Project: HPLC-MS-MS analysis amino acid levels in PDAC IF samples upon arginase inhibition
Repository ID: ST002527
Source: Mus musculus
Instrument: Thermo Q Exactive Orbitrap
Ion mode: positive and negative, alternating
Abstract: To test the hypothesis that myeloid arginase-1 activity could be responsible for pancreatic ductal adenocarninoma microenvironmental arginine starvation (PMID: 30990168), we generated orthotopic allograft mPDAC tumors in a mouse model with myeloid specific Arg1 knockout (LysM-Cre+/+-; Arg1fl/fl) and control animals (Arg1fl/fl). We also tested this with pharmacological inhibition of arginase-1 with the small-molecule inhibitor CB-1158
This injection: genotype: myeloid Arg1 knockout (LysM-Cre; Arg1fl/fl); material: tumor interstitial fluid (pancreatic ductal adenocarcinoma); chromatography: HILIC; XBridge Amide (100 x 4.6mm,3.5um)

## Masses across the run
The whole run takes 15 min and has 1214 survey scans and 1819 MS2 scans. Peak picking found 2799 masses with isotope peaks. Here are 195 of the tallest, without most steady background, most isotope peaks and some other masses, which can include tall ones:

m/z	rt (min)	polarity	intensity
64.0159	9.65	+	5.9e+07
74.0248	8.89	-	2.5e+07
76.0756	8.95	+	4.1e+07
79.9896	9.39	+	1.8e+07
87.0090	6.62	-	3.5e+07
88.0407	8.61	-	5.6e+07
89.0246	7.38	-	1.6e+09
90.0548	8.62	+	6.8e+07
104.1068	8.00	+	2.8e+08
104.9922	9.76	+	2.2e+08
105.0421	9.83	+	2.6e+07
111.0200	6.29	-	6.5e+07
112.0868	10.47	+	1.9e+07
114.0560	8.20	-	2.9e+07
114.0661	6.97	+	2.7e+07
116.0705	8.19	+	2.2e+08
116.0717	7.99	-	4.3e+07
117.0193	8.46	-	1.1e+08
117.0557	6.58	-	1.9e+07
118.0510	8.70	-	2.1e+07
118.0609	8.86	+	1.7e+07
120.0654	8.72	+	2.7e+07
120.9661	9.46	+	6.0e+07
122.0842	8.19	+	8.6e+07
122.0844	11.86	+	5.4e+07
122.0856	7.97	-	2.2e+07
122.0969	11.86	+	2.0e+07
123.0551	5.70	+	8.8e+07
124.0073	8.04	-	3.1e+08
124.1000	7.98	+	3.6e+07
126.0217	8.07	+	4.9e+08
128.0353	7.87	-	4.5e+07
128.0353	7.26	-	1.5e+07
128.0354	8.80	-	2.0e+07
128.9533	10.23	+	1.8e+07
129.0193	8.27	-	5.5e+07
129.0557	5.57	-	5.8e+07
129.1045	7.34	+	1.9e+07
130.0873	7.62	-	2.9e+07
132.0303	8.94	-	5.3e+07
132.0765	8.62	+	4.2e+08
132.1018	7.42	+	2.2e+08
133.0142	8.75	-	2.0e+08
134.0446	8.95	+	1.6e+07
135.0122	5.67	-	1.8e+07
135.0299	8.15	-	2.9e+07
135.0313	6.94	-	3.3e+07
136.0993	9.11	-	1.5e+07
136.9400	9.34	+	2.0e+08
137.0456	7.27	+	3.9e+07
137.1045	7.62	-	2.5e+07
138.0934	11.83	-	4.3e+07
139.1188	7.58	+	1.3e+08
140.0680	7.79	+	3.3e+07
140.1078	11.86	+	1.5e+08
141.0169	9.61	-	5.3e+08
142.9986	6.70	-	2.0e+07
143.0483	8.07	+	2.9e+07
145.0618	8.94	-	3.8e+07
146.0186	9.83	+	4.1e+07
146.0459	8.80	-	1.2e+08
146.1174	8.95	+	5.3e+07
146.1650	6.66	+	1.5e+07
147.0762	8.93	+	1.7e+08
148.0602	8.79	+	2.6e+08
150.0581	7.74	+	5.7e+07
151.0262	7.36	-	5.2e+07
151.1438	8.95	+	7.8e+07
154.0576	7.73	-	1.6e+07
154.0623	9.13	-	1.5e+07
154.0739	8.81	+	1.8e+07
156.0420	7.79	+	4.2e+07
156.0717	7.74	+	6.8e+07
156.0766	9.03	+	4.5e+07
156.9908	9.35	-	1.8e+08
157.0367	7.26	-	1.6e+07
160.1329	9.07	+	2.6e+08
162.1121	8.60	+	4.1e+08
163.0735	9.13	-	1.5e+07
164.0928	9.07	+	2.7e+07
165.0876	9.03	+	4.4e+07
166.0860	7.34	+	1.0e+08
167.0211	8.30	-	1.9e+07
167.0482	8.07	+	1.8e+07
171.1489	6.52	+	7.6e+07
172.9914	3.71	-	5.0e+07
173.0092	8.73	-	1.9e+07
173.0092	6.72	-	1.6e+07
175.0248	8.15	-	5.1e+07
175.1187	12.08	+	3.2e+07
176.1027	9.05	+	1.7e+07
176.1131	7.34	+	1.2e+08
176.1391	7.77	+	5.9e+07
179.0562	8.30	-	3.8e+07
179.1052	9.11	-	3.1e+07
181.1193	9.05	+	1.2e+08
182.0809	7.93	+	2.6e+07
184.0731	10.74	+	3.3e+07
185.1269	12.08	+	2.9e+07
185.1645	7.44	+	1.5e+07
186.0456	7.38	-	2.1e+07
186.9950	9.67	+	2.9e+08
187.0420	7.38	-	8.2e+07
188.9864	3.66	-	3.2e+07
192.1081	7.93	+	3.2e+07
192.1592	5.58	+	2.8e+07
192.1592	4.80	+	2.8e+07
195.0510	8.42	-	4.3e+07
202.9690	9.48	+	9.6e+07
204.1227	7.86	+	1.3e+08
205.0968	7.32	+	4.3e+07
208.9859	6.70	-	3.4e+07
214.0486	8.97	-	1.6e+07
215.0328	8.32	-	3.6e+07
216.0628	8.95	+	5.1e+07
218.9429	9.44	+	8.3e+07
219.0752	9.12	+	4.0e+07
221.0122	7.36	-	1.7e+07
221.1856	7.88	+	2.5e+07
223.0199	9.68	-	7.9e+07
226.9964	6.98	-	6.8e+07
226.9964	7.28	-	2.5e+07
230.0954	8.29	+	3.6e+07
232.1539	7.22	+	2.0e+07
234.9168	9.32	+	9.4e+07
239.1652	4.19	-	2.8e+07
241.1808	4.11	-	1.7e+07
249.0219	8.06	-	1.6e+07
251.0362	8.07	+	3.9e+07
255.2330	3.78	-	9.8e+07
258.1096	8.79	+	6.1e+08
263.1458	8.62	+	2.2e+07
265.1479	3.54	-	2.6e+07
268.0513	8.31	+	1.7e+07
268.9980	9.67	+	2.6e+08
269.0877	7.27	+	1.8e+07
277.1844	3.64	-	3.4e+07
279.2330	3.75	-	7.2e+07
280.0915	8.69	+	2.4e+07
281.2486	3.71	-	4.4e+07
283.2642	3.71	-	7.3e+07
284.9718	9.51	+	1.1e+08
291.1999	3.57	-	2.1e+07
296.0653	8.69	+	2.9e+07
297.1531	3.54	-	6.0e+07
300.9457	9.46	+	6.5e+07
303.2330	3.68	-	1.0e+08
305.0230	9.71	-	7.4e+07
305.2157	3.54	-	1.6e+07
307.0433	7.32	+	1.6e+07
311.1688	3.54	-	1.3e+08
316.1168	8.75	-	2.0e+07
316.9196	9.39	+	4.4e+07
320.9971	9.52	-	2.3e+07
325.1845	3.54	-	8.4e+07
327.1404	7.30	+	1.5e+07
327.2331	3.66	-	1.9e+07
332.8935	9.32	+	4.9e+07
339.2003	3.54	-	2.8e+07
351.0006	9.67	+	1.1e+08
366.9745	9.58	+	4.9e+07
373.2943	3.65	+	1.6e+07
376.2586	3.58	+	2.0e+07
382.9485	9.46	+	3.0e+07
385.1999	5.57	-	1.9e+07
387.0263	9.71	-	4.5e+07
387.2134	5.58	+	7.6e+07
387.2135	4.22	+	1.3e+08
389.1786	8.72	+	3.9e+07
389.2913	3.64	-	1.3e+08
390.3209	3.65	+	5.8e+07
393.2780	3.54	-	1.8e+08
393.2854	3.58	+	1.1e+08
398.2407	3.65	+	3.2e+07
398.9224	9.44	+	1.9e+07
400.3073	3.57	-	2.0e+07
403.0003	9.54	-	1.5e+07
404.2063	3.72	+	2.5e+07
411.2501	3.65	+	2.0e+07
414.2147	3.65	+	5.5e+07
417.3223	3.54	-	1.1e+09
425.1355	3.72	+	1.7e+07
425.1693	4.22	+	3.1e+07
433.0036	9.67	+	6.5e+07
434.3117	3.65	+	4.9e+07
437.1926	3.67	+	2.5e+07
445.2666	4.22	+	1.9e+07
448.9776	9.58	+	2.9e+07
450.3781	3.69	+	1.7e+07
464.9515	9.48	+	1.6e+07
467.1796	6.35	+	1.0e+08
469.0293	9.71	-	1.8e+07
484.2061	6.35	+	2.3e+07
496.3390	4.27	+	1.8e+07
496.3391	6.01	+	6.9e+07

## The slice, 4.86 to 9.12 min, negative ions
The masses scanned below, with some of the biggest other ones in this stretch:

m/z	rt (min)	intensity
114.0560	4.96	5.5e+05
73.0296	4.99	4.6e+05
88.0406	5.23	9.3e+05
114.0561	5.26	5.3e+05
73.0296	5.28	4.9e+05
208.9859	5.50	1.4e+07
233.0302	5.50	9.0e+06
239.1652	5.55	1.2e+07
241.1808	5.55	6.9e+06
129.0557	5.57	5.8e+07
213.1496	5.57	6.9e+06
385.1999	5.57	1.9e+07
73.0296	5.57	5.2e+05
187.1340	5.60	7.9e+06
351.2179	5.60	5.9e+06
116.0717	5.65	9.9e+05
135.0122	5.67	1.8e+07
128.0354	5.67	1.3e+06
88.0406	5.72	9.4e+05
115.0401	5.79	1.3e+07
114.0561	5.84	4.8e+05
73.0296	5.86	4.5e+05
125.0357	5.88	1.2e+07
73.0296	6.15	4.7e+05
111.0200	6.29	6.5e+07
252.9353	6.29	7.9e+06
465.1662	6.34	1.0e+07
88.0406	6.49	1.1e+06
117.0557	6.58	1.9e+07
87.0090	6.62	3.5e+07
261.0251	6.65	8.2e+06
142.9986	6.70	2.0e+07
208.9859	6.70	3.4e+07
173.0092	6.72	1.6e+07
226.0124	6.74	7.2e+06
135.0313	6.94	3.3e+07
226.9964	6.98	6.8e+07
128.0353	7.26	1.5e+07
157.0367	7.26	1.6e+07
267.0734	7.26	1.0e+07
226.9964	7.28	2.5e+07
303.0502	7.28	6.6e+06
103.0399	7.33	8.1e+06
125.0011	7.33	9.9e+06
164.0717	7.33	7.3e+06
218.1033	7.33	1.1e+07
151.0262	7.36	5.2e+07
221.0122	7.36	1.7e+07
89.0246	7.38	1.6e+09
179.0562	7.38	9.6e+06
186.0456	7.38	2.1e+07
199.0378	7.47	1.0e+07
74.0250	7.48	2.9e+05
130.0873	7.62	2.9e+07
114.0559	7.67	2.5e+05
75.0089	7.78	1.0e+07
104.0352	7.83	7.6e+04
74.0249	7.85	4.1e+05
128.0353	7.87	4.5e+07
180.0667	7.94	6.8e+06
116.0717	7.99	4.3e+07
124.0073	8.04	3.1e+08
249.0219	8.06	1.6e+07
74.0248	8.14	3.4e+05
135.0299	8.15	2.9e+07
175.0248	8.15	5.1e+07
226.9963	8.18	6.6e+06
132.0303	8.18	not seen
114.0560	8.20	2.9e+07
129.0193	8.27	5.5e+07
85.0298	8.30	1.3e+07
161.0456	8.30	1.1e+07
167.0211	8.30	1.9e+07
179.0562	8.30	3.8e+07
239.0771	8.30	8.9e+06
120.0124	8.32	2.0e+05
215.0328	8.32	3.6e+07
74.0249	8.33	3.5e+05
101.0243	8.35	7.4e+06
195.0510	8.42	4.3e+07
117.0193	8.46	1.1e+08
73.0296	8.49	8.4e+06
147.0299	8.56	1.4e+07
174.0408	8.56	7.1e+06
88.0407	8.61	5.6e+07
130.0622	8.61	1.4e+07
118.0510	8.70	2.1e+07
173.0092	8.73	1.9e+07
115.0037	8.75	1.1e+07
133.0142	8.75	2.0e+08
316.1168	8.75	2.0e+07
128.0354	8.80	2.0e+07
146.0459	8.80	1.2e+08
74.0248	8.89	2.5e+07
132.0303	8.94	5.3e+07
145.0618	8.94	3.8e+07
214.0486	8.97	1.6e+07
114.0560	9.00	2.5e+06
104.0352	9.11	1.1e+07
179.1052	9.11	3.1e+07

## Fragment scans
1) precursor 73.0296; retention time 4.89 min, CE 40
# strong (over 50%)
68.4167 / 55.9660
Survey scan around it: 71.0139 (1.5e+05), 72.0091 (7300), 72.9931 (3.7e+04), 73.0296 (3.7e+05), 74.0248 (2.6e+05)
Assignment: Tentative composition C3H5O2-. Possibly formed in the source. Much of the strong signal is not assigned to this ion.

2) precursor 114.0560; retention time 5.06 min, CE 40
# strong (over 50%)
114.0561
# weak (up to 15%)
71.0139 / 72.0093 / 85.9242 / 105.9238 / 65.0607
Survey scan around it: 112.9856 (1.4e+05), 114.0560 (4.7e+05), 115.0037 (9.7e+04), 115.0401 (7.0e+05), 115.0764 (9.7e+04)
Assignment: Ion C5H8NO2-, likely [M-H]- of C5H9NO2; structure open.
Assigned peaks:
71.0139 C3H3O2- (C2H5N lost)
72.0093 C2H2NO2- (C3H6 lost)
114.0561 precursor

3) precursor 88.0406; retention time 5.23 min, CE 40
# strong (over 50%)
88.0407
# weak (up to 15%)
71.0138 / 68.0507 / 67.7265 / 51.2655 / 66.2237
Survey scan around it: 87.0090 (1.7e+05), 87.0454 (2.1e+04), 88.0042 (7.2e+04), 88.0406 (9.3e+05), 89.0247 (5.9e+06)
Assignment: Tentative composition C3H6NO2-.

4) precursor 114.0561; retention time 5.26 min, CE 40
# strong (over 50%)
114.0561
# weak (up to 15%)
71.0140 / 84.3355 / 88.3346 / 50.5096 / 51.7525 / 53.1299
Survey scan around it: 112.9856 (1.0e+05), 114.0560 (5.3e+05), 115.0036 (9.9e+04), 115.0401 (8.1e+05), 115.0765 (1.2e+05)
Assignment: Ion C5H8NO2-, likely [M-H]- of C5H9NO2; structure open. A better scan would help confirm this.
Ranked candidates for C5H9NO2 [M-H]-:
4-methylazetidine-2-carboxylic acid, CC1CC(C(=O)O)N1, p=0.18
Allylglycine, C=CCC(N)C(=O)O, p=0.04
something else, p=0.78
Assigned peaks:
71.0140 C3H3O2- (C2H5N lost)
114.0561 precursor

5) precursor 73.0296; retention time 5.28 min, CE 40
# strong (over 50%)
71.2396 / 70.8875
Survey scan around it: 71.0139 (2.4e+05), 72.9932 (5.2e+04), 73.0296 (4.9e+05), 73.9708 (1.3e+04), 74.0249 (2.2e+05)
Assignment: Tentative composition C3H5O2-. Possibly formed in the source. Much of the strong signal is not assigned to this ion.

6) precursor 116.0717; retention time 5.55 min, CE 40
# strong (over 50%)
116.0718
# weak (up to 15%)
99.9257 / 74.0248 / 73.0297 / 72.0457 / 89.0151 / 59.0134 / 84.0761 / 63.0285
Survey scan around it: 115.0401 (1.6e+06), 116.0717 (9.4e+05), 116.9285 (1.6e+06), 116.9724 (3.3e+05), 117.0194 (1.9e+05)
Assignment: Composition C5H10NO2-; not identified further.

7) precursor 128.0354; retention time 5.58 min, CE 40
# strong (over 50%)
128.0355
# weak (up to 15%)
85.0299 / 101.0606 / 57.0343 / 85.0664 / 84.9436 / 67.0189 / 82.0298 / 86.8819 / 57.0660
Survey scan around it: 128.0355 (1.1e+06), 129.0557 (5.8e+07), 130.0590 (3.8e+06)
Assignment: Composition C5H6NO3-; not identified further. A better scan would help confirm this.
Assigned peaks:
57.0343 C3H5O- (C2HNO2 lost)
67.0189 C4H3O- (CH3NO2 lost)
82.0298 C4H4NO- (CH2O2 lost)
85.0299 C4H5O2- (HNCO lost)
128.0355 precursor

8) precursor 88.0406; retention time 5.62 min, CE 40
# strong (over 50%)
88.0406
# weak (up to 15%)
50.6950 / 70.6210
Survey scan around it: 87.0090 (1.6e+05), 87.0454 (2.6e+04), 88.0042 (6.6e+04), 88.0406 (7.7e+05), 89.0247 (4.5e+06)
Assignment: Tentative composition C3H6NO2-. Possibly formed in the source.

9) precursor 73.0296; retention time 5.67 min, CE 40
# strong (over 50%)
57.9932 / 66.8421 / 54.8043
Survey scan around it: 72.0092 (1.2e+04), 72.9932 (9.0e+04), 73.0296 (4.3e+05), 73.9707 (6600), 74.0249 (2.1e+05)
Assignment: Tentative composition C3H5O2-. Possibly formed in the source. Much of the strong signal is not assigned to this ion.

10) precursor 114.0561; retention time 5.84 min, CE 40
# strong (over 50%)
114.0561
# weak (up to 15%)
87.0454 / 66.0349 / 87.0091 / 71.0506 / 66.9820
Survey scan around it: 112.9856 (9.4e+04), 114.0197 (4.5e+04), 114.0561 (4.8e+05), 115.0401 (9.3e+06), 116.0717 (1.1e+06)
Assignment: Tentative composition C5H8NO2-.
Assigned peaks:
66.0349 C4H4N- (CH4O2 lost)
71.0506 C4H7O- (HNCO lost)
87.0454 C4H7O2- (HCN lost)
114.0561 precursor

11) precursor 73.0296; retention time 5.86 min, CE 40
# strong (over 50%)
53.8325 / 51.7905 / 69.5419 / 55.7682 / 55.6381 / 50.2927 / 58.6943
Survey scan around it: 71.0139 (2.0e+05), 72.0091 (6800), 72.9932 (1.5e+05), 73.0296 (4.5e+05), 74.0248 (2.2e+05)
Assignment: Composition C3H5O2-; not identified further. Possibly formed in the source. Much of the strong signal is not assigned to this ion.

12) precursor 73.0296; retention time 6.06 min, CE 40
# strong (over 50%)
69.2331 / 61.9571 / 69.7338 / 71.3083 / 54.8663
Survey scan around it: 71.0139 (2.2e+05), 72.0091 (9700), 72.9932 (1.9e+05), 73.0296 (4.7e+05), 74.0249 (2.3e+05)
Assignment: Tentative composition C3H5O2-. Possibly formed in the source. Much of the strong signal is not assigned to this ion.

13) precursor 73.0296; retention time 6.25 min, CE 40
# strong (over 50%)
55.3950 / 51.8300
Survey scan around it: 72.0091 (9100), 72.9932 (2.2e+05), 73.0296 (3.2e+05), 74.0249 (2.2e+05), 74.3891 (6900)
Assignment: Tentative composition C3H5O2-. Possibly formed in the source. Much of the strong signal is not assigned to this ion.

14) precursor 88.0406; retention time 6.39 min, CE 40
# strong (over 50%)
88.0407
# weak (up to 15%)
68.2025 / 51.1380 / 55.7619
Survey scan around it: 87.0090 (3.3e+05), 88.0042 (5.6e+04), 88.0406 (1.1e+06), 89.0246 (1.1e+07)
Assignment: Tentative composition C3H6NO2-. A better scan would help confirm this.

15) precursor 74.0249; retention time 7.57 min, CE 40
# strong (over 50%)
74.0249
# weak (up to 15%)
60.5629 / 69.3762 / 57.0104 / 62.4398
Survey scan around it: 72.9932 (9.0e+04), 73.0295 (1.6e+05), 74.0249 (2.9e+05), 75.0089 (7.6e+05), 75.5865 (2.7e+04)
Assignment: Composition C2H4NO2-; not identified further. Possibly formed in the source.

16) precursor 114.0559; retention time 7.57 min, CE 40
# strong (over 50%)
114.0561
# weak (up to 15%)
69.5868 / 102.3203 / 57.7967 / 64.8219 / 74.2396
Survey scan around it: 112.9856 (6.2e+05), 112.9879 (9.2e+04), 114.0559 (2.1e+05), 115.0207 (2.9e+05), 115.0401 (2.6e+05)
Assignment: Composition C5H8NO2-; not identified further. A better scan would help confirm this.

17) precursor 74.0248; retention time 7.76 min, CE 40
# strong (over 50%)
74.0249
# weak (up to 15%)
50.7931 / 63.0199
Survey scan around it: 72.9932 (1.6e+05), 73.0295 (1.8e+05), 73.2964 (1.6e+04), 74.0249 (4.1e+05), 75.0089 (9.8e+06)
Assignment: Composition C2H4NO2-; not identified further. Possibly formed in the source.

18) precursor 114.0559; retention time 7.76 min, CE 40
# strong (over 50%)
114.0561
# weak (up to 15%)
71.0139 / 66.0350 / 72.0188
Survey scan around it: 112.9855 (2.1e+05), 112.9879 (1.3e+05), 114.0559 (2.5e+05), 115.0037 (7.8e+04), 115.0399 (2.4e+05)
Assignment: Ion C5H8NO2-, likely [M-H]- of C5H9NO2; structure open.
Assigned peaks:
66.0350 C4H4N- (CH4O2 lost)
71.0139 C3H3O2- (C2H5N lost)
114.0561 precursor

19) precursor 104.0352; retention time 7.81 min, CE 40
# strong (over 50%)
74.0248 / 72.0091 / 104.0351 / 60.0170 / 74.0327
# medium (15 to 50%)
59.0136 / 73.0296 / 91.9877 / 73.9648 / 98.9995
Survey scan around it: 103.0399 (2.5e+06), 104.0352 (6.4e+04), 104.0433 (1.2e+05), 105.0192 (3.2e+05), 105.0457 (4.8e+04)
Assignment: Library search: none. No confident formula. Losses from the precursor: CH2O to 74.0248, CH4O to 72.0091, CH3NO to 59.0136. By mass alone: 74.0248 C2H4NO2-, 73.0296 C3H5O2-, 72.0091 C2H2NO2-, 59.0136 C2H3O2-. Possible markers: 74.0248 (glycinate). The spectrum may be mixed.

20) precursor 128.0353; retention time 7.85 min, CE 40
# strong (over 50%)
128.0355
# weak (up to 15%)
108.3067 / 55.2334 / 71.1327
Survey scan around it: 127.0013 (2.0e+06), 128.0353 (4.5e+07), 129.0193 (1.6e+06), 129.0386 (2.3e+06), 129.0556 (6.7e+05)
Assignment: Tentative composition C5H6NO3-. A better scan would help confirm this.

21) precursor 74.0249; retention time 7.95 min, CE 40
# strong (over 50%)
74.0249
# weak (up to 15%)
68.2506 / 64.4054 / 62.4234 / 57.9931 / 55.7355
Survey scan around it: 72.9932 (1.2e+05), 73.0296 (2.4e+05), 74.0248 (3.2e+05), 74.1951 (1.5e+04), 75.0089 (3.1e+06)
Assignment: Composition C2H4NO2-; not identified further. Possibly formed in the source.

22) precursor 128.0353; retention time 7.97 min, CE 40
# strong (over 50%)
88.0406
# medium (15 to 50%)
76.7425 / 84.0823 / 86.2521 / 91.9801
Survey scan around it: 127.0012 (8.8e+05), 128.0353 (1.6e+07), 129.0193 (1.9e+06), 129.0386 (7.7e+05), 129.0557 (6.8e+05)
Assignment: Composition C5H6NO3-; not identified further.

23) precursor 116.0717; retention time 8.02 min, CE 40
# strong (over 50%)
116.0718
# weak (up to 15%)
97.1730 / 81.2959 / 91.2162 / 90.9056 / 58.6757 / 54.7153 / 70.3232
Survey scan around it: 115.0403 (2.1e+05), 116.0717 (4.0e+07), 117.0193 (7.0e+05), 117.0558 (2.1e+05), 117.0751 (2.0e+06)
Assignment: Composition C5H10NO2-; not identified further. A better scan would help confirm this.

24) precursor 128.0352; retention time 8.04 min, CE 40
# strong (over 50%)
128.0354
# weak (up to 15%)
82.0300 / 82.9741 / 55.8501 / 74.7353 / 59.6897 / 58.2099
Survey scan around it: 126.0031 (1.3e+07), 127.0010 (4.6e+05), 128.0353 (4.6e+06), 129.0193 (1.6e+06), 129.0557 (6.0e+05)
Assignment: Composition C5H6NO3-; not identified further. A better scan would help confirm this.

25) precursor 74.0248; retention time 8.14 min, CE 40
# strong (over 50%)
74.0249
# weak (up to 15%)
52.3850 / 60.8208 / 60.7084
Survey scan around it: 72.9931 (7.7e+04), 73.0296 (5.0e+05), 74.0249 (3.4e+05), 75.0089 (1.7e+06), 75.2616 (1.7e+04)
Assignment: Tentative composition C2H4NO2-. Possibly formed in the source.

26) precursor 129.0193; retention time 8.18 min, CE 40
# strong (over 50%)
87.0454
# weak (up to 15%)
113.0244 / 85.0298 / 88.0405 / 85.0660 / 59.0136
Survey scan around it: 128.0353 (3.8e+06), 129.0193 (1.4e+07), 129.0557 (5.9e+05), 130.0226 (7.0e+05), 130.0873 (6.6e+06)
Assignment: Tentative composition C5H5O4-. Much of the strong signal is not assigned to this ion.

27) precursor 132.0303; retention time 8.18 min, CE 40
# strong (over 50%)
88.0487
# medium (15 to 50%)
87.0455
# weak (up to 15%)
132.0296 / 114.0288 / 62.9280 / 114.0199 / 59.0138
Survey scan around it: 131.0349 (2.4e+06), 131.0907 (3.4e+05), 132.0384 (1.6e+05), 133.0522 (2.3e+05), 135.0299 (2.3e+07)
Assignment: Tentative composition C4H6NO4-. A better scan would help confirm this. Much of the strong signal is not assigned to this ion.

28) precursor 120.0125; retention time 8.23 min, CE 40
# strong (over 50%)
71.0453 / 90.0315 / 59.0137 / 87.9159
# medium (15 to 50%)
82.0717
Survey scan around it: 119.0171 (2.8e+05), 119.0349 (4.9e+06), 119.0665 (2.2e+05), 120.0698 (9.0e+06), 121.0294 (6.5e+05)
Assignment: Tentative composition C3H6NO2S-. A better scan would help confirm this. The spectrum may be mixed.

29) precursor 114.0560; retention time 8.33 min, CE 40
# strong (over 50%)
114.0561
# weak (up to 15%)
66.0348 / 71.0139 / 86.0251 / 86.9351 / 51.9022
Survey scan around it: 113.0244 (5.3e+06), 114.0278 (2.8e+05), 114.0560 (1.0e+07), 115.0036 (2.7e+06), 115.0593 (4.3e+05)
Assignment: Ion C5H8NO2-, likely [M-H]- of C5H9NO2; structure open.
Assigned peaks:
66.0348 C4H4N- (CH4O2 lost)
71.0139 C3H3O2- (C2H5N lost)
86.0251 C3H4NO2- (C2H4 lost)
114.0561 precursor

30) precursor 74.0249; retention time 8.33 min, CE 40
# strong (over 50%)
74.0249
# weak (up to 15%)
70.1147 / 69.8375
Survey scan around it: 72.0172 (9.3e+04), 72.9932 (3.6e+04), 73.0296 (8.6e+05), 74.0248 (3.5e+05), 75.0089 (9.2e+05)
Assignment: Tentative composition C2H4NO2-. Possibly formed in the source.

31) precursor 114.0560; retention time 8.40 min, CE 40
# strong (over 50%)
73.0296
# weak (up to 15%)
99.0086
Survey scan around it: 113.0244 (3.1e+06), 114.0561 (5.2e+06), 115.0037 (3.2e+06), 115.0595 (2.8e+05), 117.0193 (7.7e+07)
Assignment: Composition C5H8NO2-; not identified further.
Assigned peaks:
73.0296 C3H5O2- (C2H3N lost)

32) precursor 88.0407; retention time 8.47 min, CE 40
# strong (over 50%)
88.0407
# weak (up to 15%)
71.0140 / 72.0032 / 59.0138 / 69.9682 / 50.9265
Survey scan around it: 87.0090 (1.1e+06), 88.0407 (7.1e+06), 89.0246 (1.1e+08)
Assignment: Tentative composition C3H6NO2-.

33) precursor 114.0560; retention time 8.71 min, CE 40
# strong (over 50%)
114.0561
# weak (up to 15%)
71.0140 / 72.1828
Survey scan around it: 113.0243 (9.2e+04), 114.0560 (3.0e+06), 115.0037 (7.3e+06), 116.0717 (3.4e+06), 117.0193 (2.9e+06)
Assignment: Ion C5H8NO2-, likely [M-H]- of C5H9NO2; structure open. A better scan would help confirm this.
Assigned peaks:
71.0140 C3H3O2- (C2H5N lost)
114.0561 precursor

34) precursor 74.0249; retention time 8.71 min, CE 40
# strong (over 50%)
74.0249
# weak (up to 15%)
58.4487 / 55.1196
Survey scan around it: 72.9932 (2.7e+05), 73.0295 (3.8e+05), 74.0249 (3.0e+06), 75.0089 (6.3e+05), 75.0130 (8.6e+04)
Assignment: Tentative composition C2H4NO2-. Possibly formed in the source.

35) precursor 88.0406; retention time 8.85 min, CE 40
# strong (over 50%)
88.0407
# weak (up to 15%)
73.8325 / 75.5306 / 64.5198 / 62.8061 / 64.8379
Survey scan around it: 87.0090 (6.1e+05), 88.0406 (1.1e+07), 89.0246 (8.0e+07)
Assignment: Composition C3H6NO2-; not identified further. Possibly formed in the source.

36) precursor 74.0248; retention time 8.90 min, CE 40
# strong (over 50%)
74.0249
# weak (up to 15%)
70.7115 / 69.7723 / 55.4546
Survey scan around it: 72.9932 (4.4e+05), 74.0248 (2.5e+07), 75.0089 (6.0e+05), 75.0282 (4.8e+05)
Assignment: Tentative composition C2H4NO2-. Possibly formed in the source.

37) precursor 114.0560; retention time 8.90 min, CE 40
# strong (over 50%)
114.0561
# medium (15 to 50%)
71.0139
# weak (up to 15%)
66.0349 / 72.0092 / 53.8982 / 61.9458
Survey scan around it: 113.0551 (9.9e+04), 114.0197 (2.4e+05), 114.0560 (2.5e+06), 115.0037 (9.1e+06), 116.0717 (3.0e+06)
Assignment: Ion C5H8NO2-, likely [M-H]- of C5H9NO2; structure open.
Assigned peaks:
66.0349 C4H4N- (CH4O2 lost)
71.0139 C3H3O2- (C2H5N lost)
72.0092 C2H2NO2- (C3H6 lost)
114.0561 precursor

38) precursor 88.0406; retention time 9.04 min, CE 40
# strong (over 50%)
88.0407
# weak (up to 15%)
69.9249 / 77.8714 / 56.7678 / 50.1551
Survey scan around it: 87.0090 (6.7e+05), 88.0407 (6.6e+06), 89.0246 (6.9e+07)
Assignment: Tentative composition C3H6NO2-. A better scan would help confirm this.

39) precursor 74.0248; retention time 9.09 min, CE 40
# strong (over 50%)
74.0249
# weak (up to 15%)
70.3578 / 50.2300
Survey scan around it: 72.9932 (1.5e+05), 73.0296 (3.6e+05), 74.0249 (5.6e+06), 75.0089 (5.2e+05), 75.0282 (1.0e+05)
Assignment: Tentative composition C2H4NO2-. Possibly formed in the source.

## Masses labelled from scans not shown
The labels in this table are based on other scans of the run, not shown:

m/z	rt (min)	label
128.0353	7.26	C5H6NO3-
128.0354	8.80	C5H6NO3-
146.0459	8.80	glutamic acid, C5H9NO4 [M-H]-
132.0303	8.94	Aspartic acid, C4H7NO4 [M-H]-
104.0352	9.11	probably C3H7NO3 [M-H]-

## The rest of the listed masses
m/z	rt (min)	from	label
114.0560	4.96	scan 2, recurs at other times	probably C5H9NO2 [M-H]- (perhaps background, or a peak's tail)
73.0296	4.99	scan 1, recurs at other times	tentatively C3H5O2- (the spectrum may be mixed) (perhaps background, or a peak's tail)
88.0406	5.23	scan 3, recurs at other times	tentatively C3H6NO2- (perhaps background, or a peak's tail)
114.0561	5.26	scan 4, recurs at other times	probably C5H9NO2 [M-H]- (perhaps background, or a peak's tail)
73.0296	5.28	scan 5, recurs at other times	tentatively C3H5O2- (the spectrum may be mixed) (perhaps background, or a peak's tail)
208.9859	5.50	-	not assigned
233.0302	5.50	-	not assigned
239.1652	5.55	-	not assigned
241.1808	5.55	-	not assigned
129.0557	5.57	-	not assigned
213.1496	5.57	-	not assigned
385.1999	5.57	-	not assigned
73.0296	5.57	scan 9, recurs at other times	tentatively C3H5O2- (the spectrum may be mixed) (perhaps background, or a peak's tail)
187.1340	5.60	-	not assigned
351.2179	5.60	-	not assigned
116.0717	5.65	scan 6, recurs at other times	probably C5H10NO2- (perhaps background, or a peak's tail)
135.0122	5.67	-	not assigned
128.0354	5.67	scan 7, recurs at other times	probably C5H6NO3- (perhaps background, or a peak's tail)
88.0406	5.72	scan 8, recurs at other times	tentatively C3H6NO2- (perhaps background, or a peak's tail)
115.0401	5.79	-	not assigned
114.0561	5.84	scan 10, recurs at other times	tentatively C5H8NO2- (perhaps background, or a peak's tail)
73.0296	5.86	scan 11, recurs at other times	probably C3H5O2- (the spectrum may be mixed) (perhaps background, or a peak's tail)
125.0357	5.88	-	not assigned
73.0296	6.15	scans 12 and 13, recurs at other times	tentatively C3H5O2- (the spectrum may be mixed) (perhaps background, or a peak's tail)
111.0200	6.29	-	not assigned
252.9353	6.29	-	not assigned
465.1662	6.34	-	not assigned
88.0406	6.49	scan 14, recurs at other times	tentatively C3H6NO2- (perhaps background, or a peak's tail)
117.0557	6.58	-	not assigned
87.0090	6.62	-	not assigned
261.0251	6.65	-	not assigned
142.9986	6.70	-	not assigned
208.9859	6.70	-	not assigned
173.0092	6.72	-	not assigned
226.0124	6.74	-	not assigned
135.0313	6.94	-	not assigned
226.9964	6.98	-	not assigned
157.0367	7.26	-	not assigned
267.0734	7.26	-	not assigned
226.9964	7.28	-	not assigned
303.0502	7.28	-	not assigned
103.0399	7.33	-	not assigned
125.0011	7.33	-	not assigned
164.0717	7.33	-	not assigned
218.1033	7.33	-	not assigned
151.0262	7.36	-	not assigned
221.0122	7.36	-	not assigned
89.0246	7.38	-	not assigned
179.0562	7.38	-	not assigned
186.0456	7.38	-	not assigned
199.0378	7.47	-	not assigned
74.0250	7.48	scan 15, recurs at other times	probably C2H4NO2- (perhaps background, or a peak's tail)
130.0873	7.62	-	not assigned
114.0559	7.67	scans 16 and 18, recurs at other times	probably C5H9NO2 [M-H]- (perhaps background, or a peak's tail)
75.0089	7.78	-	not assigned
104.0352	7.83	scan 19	not assigned
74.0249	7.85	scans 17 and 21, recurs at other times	probably C2H4NO2- (perhaps background, or a peak's tail)
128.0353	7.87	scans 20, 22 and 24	tentatively C5H6NO3-
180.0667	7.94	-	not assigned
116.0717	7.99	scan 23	probably C5H10NO2-
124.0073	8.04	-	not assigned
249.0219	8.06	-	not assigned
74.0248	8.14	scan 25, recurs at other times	tentatively C2H4NO2- (perhaps background, or a peak's tail)
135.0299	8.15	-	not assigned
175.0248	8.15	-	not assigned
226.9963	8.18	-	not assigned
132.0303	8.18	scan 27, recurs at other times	tentatively C4H6NO4- (the spectrum may be mixed) (not in the survey scan, so doubtful) (perhaps background, or a peak's tail)
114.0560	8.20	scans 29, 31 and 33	probably C5H9NO2 [M-H]-
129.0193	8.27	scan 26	tentatively C5H5O4- (the spectrum may be mixed)
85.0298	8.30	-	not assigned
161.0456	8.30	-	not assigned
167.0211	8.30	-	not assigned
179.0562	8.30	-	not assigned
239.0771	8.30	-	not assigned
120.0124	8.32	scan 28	tentatively C3H6NO2S- (the spectrum may be mixed)
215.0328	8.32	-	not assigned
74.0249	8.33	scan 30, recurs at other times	tentatively C2H4NO2- (perhaps background, or a peak's tail)
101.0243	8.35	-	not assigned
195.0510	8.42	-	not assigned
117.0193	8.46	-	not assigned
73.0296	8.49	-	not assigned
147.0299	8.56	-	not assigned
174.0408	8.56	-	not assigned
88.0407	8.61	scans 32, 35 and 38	tentatively C3H6NO2-
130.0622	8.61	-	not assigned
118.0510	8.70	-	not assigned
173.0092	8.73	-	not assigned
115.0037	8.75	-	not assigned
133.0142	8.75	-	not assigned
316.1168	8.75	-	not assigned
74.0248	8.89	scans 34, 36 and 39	tentatively C2H4NO2-
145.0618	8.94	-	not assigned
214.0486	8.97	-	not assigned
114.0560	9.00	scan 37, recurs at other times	probably C5H9NO2 [M-H]- (perhaps background, or a peak's tail)
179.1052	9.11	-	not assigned